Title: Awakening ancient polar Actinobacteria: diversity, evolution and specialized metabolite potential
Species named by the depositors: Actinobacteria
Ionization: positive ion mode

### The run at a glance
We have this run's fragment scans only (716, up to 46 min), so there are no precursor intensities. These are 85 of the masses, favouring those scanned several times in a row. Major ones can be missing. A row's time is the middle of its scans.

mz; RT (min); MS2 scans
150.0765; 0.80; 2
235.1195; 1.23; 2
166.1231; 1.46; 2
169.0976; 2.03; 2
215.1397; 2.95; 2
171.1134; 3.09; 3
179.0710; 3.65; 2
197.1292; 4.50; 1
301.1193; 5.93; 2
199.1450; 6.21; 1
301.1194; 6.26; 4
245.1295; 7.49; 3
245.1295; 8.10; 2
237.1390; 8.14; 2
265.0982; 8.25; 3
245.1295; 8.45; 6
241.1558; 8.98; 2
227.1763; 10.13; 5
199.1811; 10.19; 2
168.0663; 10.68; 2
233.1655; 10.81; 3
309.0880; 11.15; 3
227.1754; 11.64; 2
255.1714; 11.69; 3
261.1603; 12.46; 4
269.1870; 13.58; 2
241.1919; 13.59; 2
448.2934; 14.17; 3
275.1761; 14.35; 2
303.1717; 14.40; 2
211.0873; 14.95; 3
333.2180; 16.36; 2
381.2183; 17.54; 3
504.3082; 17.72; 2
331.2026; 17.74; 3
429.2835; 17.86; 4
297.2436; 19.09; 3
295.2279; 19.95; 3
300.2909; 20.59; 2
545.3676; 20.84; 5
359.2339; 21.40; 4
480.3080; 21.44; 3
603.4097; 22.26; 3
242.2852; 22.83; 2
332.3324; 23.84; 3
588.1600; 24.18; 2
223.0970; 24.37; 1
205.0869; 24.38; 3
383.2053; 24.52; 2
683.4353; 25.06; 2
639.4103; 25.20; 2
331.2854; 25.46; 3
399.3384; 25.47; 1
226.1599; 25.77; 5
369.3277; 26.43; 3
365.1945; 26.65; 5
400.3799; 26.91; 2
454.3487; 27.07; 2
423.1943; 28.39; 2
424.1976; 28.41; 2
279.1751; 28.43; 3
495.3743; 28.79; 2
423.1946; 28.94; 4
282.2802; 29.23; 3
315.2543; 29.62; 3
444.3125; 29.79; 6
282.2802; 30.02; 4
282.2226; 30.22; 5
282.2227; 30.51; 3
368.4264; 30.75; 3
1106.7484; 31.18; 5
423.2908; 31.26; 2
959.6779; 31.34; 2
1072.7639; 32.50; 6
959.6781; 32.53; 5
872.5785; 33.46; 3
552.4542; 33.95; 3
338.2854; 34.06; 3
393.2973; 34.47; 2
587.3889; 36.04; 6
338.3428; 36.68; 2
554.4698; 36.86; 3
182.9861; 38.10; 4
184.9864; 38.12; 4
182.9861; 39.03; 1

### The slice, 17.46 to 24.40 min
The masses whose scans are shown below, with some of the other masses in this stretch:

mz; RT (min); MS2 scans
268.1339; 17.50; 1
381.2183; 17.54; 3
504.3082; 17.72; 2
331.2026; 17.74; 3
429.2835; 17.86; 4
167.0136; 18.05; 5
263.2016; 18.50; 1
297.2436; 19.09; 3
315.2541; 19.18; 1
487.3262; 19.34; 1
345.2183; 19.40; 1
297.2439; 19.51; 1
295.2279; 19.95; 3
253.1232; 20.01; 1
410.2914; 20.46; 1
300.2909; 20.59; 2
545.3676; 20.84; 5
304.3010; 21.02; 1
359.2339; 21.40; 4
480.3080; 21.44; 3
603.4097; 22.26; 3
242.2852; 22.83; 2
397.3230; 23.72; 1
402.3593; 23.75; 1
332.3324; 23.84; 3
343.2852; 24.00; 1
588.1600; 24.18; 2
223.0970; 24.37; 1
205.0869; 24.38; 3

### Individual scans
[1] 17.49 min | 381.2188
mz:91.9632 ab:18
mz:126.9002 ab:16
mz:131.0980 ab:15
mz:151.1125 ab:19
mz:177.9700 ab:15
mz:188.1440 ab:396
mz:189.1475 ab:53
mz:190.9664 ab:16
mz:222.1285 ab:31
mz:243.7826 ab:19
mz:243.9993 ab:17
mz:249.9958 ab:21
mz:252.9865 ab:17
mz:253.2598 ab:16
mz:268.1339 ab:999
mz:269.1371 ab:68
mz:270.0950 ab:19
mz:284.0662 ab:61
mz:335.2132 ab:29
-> Ion C23H29N2O3+, likely [M+H]+ of C23H28N2O3; structure open. Class: Carboxylic acids and derivatives.
Fragment ions: 268.1339 = C17H18NO2+; 188.1440 = C13H18N+

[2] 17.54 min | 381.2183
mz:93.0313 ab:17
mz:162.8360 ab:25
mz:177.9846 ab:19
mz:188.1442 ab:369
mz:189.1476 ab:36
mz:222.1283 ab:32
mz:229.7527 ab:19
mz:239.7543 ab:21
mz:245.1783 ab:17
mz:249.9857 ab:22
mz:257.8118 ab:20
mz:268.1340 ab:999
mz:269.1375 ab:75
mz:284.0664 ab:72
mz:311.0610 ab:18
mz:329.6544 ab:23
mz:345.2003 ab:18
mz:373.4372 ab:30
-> Tentative formulas, best first: C23H29N2O3+, score 0.57. Top candidate: [M+H]+ of C23H28N2O3. Assuming C23H29N2O3+: assigned product ions: 268.1340 C17H18NO2+, 188.1442 C13H18N+. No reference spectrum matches.

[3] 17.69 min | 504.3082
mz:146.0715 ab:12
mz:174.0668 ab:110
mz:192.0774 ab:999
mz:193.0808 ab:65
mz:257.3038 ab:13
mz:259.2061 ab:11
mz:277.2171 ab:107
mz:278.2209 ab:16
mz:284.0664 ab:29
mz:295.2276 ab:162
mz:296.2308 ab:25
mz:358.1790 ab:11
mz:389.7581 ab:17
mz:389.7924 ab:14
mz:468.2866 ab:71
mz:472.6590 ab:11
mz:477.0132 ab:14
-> Tentative formulas, best first: C27H42N3O6+, score 0.17. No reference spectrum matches.

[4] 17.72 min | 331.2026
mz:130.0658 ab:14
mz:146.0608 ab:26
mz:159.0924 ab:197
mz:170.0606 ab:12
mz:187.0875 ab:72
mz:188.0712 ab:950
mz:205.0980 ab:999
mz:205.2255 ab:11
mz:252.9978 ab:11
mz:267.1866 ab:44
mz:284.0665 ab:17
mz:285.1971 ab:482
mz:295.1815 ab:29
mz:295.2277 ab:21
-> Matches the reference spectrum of Trp-C8:0. Formula C19H26N2O3, ion [M+H]+, structure C(CC)CCCCC(=O)NC(Cc1c[nH]c2ccccc12)C(=O)O.
Fragment ions: 285.1971 = C18H25N2O+ (CH2O2 lost); 205.0980 = C11H13N2O2+ (*NC(Cc1c[nH]c2ccccc12)C(=O)O); 188.0712 = C11H10NO2+ (*C(Cc1c[nH]c2ccccc12)C(=O)O); 187.0875 = C11H11N2O+; 170.0606 = C11H8NO+; 159.0924 = C10H11N2+ tryptophan immonium; 146.0608 = C9H8NO+; 130.0658 = C9H8N+ indolylmethyl (quinolinium)

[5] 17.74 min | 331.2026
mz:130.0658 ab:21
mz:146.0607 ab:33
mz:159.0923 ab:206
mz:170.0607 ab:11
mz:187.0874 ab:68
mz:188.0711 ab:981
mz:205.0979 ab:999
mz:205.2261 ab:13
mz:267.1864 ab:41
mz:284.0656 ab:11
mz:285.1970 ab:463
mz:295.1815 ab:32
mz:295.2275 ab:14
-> Putatively Trp-C8:0 (C19H26N2O3, [M+H]+): c1ccc2[nH]cc(CC(NC(=O)CCCCCCC)C(=O)O)c2c1.
Fragment ions: 285.1970 = C18H25N2O+ (CH2O2 lost); 205.0979 = C11H13N2O2+ (*NC(Cc1c[nH]c2ccccc12)C(=O)O); 188.0711 = C11H10NO2+ (*C(Cc1c[nH]c2ccccc12)C(=O)O); 187.0874 = C11H11N2O+; 170.0607 = C11H8NO+; 159.0923 = C10H11N2+ tryptophan immonium; 146.0607 = C9H8NO+; 130.0658 = C9H8N+ indolylmethyl (quinolinium)

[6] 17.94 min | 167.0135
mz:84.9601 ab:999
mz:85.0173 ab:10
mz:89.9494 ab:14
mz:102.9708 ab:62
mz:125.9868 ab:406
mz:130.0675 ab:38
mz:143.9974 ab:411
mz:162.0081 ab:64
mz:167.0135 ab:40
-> Reads as inorganic or metal-containing ion.

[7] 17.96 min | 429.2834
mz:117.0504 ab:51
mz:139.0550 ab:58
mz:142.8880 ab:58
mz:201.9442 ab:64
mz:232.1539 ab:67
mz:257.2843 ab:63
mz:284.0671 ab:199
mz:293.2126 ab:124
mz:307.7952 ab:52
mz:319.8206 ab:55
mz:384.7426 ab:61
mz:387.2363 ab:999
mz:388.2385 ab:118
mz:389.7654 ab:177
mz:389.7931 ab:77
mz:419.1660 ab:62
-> Precursor loses C3H6 to 387.2363. No confident formula. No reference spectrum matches.

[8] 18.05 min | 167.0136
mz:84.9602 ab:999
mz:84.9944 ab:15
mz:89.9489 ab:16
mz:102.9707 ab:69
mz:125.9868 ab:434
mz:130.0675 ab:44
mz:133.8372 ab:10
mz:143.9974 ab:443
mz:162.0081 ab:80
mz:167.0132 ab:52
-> Reads as inorganic or metal-containing ion.

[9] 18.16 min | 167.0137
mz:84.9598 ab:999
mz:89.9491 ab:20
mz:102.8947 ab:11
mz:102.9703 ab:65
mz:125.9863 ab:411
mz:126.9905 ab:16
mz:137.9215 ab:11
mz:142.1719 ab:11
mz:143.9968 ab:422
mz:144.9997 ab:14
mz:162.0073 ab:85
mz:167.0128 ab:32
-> Reads as inorganic or metal-containing ion.

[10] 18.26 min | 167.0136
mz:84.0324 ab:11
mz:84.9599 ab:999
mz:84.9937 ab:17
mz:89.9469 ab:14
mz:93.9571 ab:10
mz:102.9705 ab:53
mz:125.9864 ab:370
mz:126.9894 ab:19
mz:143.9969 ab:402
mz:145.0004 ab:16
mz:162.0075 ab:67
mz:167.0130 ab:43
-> Reads as inorganic or metal-containing ion.

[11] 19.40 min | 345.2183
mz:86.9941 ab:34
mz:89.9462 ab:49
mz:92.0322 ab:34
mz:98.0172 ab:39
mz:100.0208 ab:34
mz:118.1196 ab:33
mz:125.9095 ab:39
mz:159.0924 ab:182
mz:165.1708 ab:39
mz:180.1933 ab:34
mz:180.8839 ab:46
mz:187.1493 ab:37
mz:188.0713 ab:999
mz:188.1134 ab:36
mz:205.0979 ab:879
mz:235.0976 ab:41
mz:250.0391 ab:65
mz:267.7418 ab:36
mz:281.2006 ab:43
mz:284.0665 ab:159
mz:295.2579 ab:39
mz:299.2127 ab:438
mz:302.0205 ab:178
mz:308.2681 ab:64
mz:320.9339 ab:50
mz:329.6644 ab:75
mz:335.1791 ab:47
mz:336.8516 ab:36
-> Ion C20H29N2O3+, likely [M+H]+ of C20H28N2O3; structure open.
Fragment ions: 299.2127 = C19H27N2O+ (CH2O2 lost); 205.0979 = C11H13N2O2+; 188.0713 = C11H10NO2+; 159.0924 = C10H11N2+

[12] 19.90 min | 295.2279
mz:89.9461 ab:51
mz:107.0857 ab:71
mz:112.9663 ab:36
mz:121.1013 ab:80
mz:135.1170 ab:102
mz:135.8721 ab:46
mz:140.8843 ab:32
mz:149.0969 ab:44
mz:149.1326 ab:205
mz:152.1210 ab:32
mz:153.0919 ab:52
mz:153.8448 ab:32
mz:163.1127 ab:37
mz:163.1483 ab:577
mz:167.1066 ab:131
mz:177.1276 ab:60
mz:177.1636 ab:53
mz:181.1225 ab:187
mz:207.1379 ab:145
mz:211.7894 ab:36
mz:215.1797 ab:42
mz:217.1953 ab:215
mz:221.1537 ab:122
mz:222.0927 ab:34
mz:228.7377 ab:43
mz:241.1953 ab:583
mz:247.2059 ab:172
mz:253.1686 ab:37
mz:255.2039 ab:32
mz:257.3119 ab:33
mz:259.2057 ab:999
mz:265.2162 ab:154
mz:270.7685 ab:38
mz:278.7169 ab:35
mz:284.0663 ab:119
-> Composition C18H31O3+; not identified further.
Fragment ions: 265.2162 = C17H29O2+ (CH2O lost); 259.2057 = C18H27O+ (2 H2O lost); 247.2059 = C17H27O+ (CH4O2 lost); 241.1953 = C18H25+ (3 H2O lost); 221.1537 = C14H21O2+ (C4H10O lost); 217.1953 = C16H25+ (C2H6O3 lost); 215.1797 = C16H23+; 207.1379 = C13H19O2+ (C5H12O lost); 181.1225 = C11H17O2+; 177.1636 = C13H21+; 177.1276 = C12H17O+; 167.1066 = C10H15O2+; 163.1483 = C12H19+; 153.0919 = C9H13O2+; 149.1326 = C11H17+; 149.0969 = C10H13O+; 135.1170 = C10H15+; 121.1013 = C9H13+; 107.0857 = C8H11+

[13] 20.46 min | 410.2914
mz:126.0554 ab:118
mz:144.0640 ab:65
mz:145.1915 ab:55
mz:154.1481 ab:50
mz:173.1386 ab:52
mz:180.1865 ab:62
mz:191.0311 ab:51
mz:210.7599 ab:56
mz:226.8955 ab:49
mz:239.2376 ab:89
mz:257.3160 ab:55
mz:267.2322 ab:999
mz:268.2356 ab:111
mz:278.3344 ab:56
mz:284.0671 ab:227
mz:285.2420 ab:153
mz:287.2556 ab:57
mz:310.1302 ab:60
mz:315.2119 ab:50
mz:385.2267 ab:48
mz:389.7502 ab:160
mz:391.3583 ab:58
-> Best ion formula, uncertain: C23H40NO5+.
Fragment ions: 285.2420 = C17H33O3+; 267.2322 = C17H31O2+; 239.2376 = C16H31O+; 126.0554 = C6H8NO2+

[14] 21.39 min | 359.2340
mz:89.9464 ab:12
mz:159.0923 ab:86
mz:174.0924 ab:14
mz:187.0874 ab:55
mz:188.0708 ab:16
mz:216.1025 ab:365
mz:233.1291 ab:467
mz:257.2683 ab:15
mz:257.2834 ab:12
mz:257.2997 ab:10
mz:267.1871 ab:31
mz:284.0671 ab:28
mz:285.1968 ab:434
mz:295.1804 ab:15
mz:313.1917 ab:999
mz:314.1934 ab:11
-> Tentatively ethyl (2S)-3-(1H-indol-3-yl)-2-(octanoylamino)propanoate, CCCCCCCC(=O)NC(Cc1c[nH]c2ccccc12)C(=O)OCC (C21H30N2O3, [M+H]+). Class: Carboxylic acids and derivatives.
Ranked candidates for C21H30N2O3 [M+H]+: ethyl (2S)-3-(1H-indol-3-yl)-2-(octanoylamino)propanoate, CCCCCCCC(=O)NC(Cc1c[nH]c2ccccc12)C(=O)OCC, p=59%; not listed, p=41%
Fragment ions: 313.1917 = C19H25N2O2+ (C2H6O lost); 285.1968 = C18H25N2O+ (C3H6O2 lost); 233.1291 = C13H17N2O2+; 216.1025 = C13H14NO2+; 187.0874 = C11H11N2O+; 159.0923 = C10H11N2+

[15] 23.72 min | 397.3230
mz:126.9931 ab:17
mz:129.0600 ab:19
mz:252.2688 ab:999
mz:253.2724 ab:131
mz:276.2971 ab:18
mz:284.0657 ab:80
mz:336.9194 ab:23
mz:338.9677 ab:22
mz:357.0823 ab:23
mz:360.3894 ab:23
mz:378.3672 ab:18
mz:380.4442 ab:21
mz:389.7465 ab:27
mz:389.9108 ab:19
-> Tentative formulas, best first: C26H41N2O+, score 0.12. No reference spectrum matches.

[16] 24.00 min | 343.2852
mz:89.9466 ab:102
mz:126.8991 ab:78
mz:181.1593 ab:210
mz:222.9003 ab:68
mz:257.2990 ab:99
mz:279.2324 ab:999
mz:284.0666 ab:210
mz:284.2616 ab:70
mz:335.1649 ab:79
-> Best ion formula, uncertain: C20H39O4+.
Ranked candidates for C20H38O4 [M+H]+: 18-ethoxy-18-oxooctadecanoic acid, CCOC(=O)CCCCCCCCCCCCCCCCC(=O)O, p=8%; Dimethyl octadecanedioate, COC(=O)CCCCCCCCCCCCCCCCC(=O)OC, p=3%; not listed, p=89%
Fragment ions: 279.2324 = C18H31O2+; 181.1593 = C12H21O+

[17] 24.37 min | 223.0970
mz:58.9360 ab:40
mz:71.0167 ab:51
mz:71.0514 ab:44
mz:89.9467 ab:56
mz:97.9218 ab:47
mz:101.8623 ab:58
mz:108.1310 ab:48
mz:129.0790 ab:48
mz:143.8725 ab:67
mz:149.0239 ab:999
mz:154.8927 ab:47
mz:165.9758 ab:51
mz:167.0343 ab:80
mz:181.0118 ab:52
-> Ion C12H15O4+, likely [M+H]+ of C12H14O4; structure open. Class: Benzene and substituted derivatives.
Ranked candidates for C12H14O4 [M+H]+: Diethyl phthalate, CCOC(=O)c1ccccc1C(=O)OCC, p=17%; Monobutyl phthalate, CCCCOC(=O)c1ccccc1C(=O)O, p=4%; not listed, p=79%
Fragment ions: 167.0343 = C8H7O4+ (C4H8 lost); 149.0239 = C8H5O3+ (C4H10O lost)

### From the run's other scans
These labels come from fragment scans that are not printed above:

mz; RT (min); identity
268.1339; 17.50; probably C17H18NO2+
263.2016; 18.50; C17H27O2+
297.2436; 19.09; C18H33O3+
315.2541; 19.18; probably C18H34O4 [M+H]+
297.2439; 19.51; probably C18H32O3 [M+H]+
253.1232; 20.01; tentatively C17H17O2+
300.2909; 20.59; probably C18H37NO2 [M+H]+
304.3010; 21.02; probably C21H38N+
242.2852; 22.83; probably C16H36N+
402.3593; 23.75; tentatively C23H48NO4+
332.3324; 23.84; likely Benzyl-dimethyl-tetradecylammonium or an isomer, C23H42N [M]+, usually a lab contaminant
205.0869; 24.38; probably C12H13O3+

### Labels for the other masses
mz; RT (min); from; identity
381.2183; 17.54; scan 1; probably C23H28N2O3 [M+H]+
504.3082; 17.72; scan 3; unknown
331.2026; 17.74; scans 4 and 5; putatively Trp-C8:0, C19H26N2O3 [M+H]+
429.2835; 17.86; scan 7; unknown
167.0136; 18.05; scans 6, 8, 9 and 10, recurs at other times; probably an inorganic or metal-containing ion (perhaps background, or a peak's tail)
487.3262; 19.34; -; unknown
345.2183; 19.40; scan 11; probably C20H28N2O3 [M+H]+
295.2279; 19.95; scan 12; C18H31O3+
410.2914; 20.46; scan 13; tentatively C23H40NO5+
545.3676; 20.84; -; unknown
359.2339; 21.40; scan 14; tentatively ethyl (2S)-3-(1H-indol-3-yl)-2-(octanoylamino)propanoate, C21H30N2O3 [M+H]+
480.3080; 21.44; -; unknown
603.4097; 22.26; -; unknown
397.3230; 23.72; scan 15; unknown
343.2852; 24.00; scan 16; tentatively C20H39O4+
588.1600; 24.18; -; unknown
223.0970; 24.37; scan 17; probably C12H14O4 [M+H]+